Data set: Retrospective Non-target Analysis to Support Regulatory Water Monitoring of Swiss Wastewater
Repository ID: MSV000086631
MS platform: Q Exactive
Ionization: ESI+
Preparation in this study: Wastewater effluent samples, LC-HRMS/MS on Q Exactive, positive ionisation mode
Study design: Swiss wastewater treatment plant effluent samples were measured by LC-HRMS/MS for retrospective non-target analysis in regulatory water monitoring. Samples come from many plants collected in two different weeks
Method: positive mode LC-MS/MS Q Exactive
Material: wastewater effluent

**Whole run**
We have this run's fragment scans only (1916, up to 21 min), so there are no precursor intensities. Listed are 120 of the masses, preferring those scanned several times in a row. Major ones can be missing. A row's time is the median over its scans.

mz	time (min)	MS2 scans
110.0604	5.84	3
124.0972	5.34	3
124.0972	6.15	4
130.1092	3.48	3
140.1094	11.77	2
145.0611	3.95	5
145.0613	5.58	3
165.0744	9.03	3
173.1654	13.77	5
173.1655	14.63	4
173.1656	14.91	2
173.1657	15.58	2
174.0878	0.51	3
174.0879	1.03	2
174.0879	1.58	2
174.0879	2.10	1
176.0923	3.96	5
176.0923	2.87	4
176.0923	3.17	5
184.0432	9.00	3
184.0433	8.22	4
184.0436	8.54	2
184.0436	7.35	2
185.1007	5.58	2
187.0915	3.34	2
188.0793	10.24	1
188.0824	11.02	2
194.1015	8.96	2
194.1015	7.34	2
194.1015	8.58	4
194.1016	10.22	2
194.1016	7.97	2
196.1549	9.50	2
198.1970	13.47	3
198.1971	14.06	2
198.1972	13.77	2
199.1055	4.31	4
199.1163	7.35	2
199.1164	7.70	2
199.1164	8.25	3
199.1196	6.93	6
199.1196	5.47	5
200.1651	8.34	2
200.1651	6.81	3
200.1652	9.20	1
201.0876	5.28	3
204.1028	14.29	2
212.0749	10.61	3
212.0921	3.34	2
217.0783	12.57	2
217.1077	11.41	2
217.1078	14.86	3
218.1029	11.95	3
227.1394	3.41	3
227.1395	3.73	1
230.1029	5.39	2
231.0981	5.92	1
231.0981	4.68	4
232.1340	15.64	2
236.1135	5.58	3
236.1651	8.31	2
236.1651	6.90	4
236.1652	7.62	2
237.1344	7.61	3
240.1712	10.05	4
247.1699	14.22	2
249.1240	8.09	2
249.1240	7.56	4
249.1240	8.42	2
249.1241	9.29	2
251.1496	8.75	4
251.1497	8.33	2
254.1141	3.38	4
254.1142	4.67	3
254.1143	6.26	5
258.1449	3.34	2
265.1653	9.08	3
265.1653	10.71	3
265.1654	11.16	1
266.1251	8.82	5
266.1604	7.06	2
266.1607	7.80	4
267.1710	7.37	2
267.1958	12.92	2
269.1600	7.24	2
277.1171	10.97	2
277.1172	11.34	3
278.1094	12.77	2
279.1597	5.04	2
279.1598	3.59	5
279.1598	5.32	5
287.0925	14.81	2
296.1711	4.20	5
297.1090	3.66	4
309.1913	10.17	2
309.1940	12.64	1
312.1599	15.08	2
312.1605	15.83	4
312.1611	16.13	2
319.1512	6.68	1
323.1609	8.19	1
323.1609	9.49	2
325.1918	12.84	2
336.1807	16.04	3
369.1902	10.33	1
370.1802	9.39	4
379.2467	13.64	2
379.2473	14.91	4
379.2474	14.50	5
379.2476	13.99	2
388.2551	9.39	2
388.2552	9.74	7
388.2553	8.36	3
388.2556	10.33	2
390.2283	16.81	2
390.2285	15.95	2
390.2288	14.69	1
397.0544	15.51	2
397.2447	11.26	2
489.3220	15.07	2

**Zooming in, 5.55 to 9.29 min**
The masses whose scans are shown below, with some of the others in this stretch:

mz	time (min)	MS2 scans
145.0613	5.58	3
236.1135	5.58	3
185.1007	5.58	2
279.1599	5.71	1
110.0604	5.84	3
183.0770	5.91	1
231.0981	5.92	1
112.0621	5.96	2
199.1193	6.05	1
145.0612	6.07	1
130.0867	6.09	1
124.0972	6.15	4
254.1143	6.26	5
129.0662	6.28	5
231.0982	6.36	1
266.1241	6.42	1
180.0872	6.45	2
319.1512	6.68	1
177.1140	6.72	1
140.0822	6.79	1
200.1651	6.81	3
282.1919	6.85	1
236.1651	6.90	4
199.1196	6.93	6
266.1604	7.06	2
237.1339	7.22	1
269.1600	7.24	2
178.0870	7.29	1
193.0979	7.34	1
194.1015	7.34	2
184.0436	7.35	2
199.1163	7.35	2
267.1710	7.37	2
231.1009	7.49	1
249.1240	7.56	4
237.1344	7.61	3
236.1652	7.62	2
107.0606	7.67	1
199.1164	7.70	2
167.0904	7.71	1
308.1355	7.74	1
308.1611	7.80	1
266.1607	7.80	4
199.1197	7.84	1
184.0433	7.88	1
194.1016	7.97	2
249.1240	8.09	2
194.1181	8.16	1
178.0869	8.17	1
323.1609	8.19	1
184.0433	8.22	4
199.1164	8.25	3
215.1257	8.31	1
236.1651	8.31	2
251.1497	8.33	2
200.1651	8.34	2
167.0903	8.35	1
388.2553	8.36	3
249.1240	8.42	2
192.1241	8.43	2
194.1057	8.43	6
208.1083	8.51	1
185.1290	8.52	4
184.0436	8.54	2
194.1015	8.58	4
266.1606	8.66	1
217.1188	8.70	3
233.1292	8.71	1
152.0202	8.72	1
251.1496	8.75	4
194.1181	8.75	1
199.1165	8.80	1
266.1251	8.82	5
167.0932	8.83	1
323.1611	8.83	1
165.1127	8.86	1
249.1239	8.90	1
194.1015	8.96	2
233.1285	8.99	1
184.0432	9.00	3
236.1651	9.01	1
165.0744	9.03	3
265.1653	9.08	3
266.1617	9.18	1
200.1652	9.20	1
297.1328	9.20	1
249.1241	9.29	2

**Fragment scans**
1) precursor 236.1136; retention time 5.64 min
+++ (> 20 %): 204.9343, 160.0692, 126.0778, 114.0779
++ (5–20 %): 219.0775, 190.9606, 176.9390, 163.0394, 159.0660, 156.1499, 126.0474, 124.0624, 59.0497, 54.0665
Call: Ion formula probably C9H18NO6+. The call may need more than this one scan. Some main peaks are unassigned, so the spectrum may be mixed.

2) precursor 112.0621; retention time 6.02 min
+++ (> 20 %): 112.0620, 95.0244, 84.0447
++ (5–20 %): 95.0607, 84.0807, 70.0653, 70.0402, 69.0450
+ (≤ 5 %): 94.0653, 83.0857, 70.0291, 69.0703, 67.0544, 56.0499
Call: Ion formula C3H6N5+; adduct and structure open.

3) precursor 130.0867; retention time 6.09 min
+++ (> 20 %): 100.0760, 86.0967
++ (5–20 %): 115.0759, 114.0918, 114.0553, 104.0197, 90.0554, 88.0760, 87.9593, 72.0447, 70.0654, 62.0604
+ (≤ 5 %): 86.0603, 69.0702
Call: C6H12NO2+; most likely C6H11NO2 as [M+H]+. No structure assigned. Confidence 0.92.
Peak formulas, by exact mass:
- 62.0604 C2H8NO+
- 70.0654 C4H8N+
- 72.0447 C3H6NO+
- 86.0603 C4H8NO+
- 86.0967 C5H12N+
- 88.0760 C4H10NO+
- 90.0554 C3H8NO2+
- 100.0760 C5H10NO+
- 114.0553 C5H8NO2+

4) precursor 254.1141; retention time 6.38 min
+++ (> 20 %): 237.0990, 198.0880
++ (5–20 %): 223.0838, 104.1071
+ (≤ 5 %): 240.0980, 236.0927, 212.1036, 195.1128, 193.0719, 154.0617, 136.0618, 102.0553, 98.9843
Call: Ion formula C11H16N3O4+; adduct and structure open. This scan alone may not settle the call. Confidence 0.91.
Peak formulas, by exact mass:
- 198.0880 C8H12N3O3+
- 212.1036 C9H14N3O3+

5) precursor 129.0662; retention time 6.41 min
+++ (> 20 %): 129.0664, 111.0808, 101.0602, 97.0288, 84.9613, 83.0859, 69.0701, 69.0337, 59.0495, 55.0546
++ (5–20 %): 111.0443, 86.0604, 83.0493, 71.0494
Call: Ion formula C5H9N2O2+; adduct and structure open.

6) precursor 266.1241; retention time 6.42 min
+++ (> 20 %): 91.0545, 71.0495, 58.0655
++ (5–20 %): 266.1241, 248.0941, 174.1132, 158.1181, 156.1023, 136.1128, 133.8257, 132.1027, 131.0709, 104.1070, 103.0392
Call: The ion is best explained as C10H20NO7+.
Peak formulas, by exact mass:
- 71.0495 C4H7O+
- 91.0545 C7H7+
- 103.0392 C4H7O3+
- 131.0709 C6H11O3+
- 156.1023 C8H14NO2+
- 158.1181 C8H16NO2+
- 174.1132 C8H16NO3+
- 266.1241 C10H20NO7+ (precursor)

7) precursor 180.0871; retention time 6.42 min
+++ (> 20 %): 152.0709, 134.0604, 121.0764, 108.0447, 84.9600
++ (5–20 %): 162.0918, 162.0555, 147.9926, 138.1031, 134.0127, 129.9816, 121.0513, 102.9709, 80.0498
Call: Ion formula probably C6H14NO5+. The call may need more than this one scan. Some main peaks are unassigned, so the spectrum may be mixed.

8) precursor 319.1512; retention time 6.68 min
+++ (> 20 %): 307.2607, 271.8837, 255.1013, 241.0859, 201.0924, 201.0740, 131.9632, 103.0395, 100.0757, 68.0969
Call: Ion formula probably C13H23N2O7+. This scan alone may not settle the call.

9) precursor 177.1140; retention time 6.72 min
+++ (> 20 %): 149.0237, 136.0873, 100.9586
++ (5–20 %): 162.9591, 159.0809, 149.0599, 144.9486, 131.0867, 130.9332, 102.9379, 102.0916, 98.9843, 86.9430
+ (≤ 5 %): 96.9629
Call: Ion formula probably C9H13N4+. Some main peaks are unassigned, so the spectrum may be mixed.

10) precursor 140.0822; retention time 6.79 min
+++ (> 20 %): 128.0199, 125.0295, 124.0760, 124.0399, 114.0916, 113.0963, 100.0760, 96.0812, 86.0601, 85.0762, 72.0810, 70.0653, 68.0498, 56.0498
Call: Ion formula C6H10N3O+; adduct and structure open. Confidence 0.99.
Peak formulas, by exact mass:
- 56.0498 C3H6N+
- 68.0498 C4H6N+
- 70.0653 C4H8N+
- 72.0810 C4H10N+
- 85.0762 C4H9N2+
- 86.0601 C4H8NO+
- 100.0760 C5H10NO+

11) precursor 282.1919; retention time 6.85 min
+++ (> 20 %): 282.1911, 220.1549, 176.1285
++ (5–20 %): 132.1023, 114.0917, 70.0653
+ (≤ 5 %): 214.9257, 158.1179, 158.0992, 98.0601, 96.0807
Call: Ion formula C12H28NO6+; adduct and structure open. Confidence 0.99.
Peak formulas, by exact mass:
- 70.0653 C4H8N+
- 98.0601 C5H8NO+
- 114.0917 C6H12NO+
- 132.1023 C6H14NO2+
- 176.1285 C8H18NO3+
- 220.1549 C10H22NO4+
- 282.1911 C12H28NO6+ (precursor)

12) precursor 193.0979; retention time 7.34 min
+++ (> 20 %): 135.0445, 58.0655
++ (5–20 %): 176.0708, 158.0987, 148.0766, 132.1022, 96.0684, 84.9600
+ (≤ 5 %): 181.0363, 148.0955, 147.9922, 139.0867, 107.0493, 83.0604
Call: Ion formula C10H13N2O2+; adduct and structure open. Confidence 0.95.
Peak formulas, by exact mass:
- 58.0655 C3H8N+
- 107.0493 C7H7O+
- 135.0445 C8H7O2+
- 139.0867 C7H11N2O+
- 148.0766 C9H10NO+
- 176.0708 C10H10NO2+

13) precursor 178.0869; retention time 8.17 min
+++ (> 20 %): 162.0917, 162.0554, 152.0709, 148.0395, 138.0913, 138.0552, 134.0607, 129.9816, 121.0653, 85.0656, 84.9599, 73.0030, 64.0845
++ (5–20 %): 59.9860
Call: Ion formula C10H12NO2+; adduct and structure open. Confidence 0.97.
Peak formulas, by exact mass:
- 85.0656 C5H9O+
- 121.0653 C8H9O+
- 134.0607 C8H8NO+
- 138.0552 C7H8NO2+
- 148.0395 C8H6NO2+
- 152.0709 C8H10NO2+
- 162.0554 C9H8NO2+

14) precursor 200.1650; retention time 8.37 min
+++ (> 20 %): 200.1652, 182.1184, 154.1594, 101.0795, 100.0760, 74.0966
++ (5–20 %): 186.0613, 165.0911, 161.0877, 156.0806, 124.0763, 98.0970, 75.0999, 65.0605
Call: C11H22NO2+; most likely C11H21NO2 as [M+H]+. No structure assigned. Confidence 0.96. Likely class: Carboxylic acids and derivatives.
Peak formulas, by exact mass:
- 74.0966 C4H12N+
- 98.0970 C6H12N+
- 100.0760 C5H10NO+
- 154.1594 C10H20N+
- 200.1652 C11H22NO2+ (precursor)

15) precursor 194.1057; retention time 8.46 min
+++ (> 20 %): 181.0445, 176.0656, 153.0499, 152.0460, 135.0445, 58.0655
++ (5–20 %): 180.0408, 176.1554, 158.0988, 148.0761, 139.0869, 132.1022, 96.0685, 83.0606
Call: Small ions: 139.0869 C7H11N2O+, 83.0606 C4H7N2+, 58.0655 C3H8N+.

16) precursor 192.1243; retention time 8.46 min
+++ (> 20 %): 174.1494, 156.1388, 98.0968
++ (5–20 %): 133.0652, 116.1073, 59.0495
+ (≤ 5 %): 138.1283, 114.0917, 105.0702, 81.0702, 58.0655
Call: Small ions: 116.1073 C6H14NO+, 98.0968 C6H12N+, 59.0495 C3H7O+.

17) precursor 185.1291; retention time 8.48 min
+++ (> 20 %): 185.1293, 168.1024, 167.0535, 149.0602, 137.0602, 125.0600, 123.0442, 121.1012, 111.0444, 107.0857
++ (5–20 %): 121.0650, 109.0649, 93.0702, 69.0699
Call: Ion formula probably C9H17N2O2+. Confidence 0.89.
Peak formulas, by exact mass:
- 69.0699 C5H9+
- 93.0702 C7H9+
- 107.0857 C8H11+
- 109.0649 C7H9O+
- 111.0444 C6H7O2+
- 121.0650 C8H9O+
- 125.0600 C7H9O2+
- 168.1024 C9H14NO2+
- 185.1293 C9H17N2O2+ (precursor)

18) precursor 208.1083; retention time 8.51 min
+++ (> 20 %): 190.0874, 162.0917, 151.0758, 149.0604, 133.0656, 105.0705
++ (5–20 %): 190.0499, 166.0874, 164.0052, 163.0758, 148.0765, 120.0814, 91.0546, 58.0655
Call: Small ions: 151.0758 C9H11O2+, 120.0814 C8H10N+, 105.0705 C8H9+, 91.0546 C7H7+, 58.0655 C3H8N+. Often a marker: 91.0546 (benzyl or tropylium); isomers are possible. Ranked ion formulas (unconfirmed): C10H14N3O2+ 0.28.

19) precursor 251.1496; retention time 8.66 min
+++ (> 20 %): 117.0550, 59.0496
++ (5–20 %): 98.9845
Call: C11H23O6+; most likely C11H22O6 as [M+H]+. No structure assigned. Confidence 0.84.
Peak formulas, by exact mass:
- 59.0496 C3H7O+
- 117.0550 C5H9O3+

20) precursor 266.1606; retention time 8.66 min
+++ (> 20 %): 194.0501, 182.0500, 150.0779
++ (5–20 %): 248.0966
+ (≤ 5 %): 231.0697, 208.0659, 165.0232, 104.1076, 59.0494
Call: Ion formula probably C11H24NO6+. The call may need more than this one scan. Some main peaks are unassigned, so the spectrum may be mixed.

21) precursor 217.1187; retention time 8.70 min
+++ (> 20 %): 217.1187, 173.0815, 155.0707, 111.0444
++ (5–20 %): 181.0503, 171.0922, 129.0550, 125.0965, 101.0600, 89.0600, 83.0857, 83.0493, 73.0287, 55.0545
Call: Small ions: 173.0815 C8H13O4+, 155.0707 C8H11O3+, 129.0550 C6H9O3+, 125.0965 C8H13O+, 111.0444 C6H7O2+, 101.0600 C5H9O2+, 89.0600 C4H9O2+, 83.0857 C6H11+, 83.0493 C5H7O+, 73.0287 C3H5O2+, 55.0545 C4H7+.

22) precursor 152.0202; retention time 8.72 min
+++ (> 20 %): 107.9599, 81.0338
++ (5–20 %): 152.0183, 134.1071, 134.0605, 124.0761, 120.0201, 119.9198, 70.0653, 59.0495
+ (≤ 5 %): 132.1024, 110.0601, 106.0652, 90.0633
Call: Ion formula probably C4H10NOS2+. This scan alone may not settle the call.

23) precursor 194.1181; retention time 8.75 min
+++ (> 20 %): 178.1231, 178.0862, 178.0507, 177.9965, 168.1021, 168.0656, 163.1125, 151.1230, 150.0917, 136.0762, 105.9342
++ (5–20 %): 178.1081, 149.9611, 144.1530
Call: C11H16NO2+; most likely C11H15NO2 as [M+H]+. No structure assigned.

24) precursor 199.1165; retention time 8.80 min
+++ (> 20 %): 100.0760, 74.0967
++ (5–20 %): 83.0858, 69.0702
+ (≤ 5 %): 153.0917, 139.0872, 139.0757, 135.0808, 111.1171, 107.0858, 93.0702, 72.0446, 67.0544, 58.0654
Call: Small ions: 100.0760 C5H10NO+, 83.0858 C6H11+, 74.0967 C4H12N+, 69.0702 C5H9+.

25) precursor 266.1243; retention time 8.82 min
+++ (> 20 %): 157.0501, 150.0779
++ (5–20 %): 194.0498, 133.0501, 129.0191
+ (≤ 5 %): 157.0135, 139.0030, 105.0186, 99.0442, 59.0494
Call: Ion formula probably C11H16N5O3+.

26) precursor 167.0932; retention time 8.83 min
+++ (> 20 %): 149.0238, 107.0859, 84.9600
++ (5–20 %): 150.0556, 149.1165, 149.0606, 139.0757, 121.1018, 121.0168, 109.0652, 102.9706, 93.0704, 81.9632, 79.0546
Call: Small ions: 139.0757 C8H11O2+, 121.1018 C9H13+, 109.0652 C7H9O+, 107.0859 C8H11+, 93.0704 C7H9+.

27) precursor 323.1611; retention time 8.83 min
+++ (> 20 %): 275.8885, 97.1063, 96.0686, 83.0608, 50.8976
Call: Ion formula probably C16H23N2O5+. Confidence 0.64.
Peak formulas, by exact mass:
- 83.0608 C4H7N2+

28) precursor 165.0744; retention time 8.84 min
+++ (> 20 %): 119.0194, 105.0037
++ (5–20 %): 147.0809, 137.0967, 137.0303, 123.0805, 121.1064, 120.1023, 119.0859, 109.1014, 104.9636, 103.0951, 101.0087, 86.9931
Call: Small ions: 119.0859 C9H11+.

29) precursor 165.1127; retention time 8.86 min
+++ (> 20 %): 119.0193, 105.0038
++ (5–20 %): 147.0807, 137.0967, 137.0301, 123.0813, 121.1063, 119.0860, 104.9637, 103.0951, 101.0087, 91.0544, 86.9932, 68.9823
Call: Unknown.

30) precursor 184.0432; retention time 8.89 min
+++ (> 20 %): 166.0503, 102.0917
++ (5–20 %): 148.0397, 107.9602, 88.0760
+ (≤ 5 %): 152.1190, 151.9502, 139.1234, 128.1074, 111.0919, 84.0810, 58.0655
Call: No annotation.

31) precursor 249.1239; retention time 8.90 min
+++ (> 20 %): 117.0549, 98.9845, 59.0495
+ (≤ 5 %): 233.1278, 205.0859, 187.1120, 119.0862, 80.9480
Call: Small ions: 117.0549 C5H9O3+, 59.0495 C3H7O+.

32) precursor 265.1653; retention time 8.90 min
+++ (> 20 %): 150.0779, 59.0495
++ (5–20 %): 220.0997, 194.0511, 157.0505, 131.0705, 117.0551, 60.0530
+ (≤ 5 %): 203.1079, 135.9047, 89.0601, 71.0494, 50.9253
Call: Ion formula C12H25O6+; adduct and structure open. This scan alone may not settle the call. Some main peaks are unassigned, so the spectrum may be mixed.

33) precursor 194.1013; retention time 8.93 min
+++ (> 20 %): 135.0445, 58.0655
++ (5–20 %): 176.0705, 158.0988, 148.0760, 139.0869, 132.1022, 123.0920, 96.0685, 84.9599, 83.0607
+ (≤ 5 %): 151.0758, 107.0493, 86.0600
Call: Small ions: 132.1022 C6H14NO2+, 83.0607 C4H7N2+, 58.0655 C3H8N+.

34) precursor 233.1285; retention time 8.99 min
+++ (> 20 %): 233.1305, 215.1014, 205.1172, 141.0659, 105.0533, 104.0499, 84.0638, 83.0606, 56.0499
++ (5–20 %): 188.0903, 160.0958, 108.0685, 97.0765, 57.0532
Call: Small ions: 141.0659 C6H9N2O2+, 104.0499 C7H6N+, 97.0765 C5H9N2+, 83.0606 C4H7N2+, 56.0499 C3H6N+.

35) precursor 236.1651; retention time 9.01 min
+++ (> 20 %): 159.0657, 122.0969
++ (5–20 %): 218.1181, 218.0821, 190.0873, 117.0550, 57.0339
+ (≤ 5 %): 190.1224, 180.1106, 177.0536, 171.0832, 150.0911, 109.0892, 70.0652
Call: Small ions: 122.0969 C8H12N+, 57.0339 C3H5O+.

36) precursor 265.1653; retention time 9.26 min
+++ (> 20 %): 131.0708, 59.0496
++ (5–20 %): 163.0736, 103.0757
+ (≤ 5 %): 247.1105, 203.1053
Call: C12H25O6+; most likely C12H24O6 as [M+H]+. No structure assigned. Confidence 0.95.
Peak formulas, by exact mass:
- 59.0496 C3H7O+
- 103.0757 C5H11O2+
- 131.0708 C6H11O3+

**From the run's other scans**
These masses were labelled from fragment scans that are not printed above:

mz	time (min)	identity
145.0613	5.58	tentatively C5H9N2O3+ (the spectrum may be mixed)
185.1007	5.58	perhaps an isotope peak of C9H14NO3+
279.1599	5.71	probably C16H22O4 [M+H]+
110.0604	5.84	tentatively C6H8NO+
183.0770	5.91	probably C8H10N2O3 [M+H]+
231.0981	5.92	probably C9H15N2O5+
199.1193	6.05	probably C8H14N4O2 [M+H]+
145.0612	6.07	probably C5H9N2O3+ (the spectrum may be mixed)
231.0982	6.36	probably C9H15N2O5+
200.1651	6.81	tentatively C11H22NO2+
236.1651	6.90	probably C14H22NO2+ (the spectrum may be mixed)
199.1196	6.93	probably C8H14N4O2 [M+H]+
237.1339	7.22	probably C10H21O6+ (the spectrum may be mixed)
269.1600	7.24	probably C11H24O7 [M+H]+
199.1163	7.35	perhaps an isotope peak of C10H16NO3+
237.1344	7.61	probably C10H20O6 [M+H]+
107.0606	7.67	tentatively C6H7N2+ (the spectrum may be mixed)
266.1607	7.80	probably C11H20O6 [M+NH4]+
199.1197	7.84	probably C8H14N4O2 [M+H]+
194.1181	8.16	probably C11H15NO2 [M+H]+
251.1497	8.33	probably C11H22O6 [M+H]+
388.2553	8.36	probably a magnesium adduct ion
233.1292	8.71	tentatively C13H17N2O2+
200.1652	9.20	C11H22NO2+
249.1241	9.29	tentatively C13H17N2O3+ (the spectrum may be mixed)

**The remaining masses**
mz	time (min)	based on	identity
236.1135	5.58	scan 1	tentatively C9H18NO6+ (the spectrum may be mixed)
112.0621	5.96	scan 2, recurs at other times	probably C3H6N5+ (perhaps background, or a peak's tail)
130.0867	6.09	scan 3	probably C6H11NO2 [M+H]+
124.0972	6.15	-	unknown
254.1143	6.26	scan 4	probably C11H16N3O4+
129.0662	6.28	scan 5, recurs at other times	probably C5H9N2O2+ (perhaps background, or a peak's tail)
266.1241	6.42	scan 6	C10H20NO7+
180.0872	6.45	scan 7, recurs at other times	tentatively C6H14NO5+ (the spectrum may be mixed) (perhaps background, or a peak's tail)
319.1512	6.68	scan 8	tentatively C13H23N2O7+
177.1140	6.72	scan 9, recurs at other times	tentatively C9H13N4+ (the spectrum may be mixed) (perhaps background, or a peak's tail)
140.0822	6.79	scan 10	C6H10N3O+
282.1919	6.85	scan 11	C12H28NO6+
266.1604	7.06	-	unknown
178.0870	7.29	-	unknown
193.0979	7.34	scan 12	C10H13N2O2+
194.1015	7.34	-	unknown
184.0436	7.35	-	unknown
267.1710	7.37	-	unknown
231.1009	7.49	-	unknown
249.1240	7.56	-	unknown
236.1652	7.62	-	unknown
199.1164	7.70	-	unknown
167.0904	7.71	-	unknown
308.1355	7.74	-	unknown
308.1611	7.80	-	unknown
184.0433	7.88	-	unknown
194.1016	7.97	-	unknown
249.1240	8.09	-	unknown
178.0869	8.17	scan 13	C10H12NO2+
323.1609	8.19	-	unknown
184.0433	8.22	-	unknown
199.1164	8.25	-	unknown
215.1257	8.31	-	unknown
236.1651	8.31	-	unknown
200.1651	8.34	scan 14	probably C11H21NO2 [M+H]+
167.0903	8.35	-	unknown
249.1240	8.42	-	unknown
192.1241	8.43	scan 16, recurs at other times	unknown (perhaps background, or a peak's tail)
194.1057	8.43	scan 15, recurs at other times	unknown (perhaps background, or a peak's tail)
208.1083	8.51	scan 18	unknown
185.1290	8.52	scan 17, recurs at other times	tentatively C9H17N2O2+ (perhaps background, or a peak's tail)
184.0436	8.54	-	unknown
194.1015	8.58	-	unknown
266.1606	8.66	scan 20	tentatively C11H24NO6+ (the spectrum may be mixed)
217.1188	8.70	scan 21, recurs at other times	unknown (perhaps background, or a peak's tail)
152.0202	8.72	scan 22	tentatively C4H10NOS2+
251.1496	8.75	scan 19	probably C11H22O6 [M+H]+
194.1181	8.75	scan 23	probably C11H15NO2 [M+H]+
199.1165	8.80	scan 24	unknown
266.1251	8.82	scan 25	tentatively C11H16N5O3+
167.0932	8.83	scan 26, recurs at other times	unknown (perhaps background, or a peak's tail)
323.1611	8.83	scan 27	tentatively C16H23N2O5+
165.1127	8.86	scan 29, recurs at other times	unknown (perhaps background, or a peak's tail)
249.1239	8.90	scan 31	unknown
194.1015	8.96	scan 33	unknown
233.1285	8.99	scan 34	unknown
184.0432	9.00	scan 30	unknown
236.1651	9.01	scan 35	unknown
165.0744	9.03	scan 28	unknown
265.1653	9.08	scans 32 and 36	probably C12H24O6 [M+H]+
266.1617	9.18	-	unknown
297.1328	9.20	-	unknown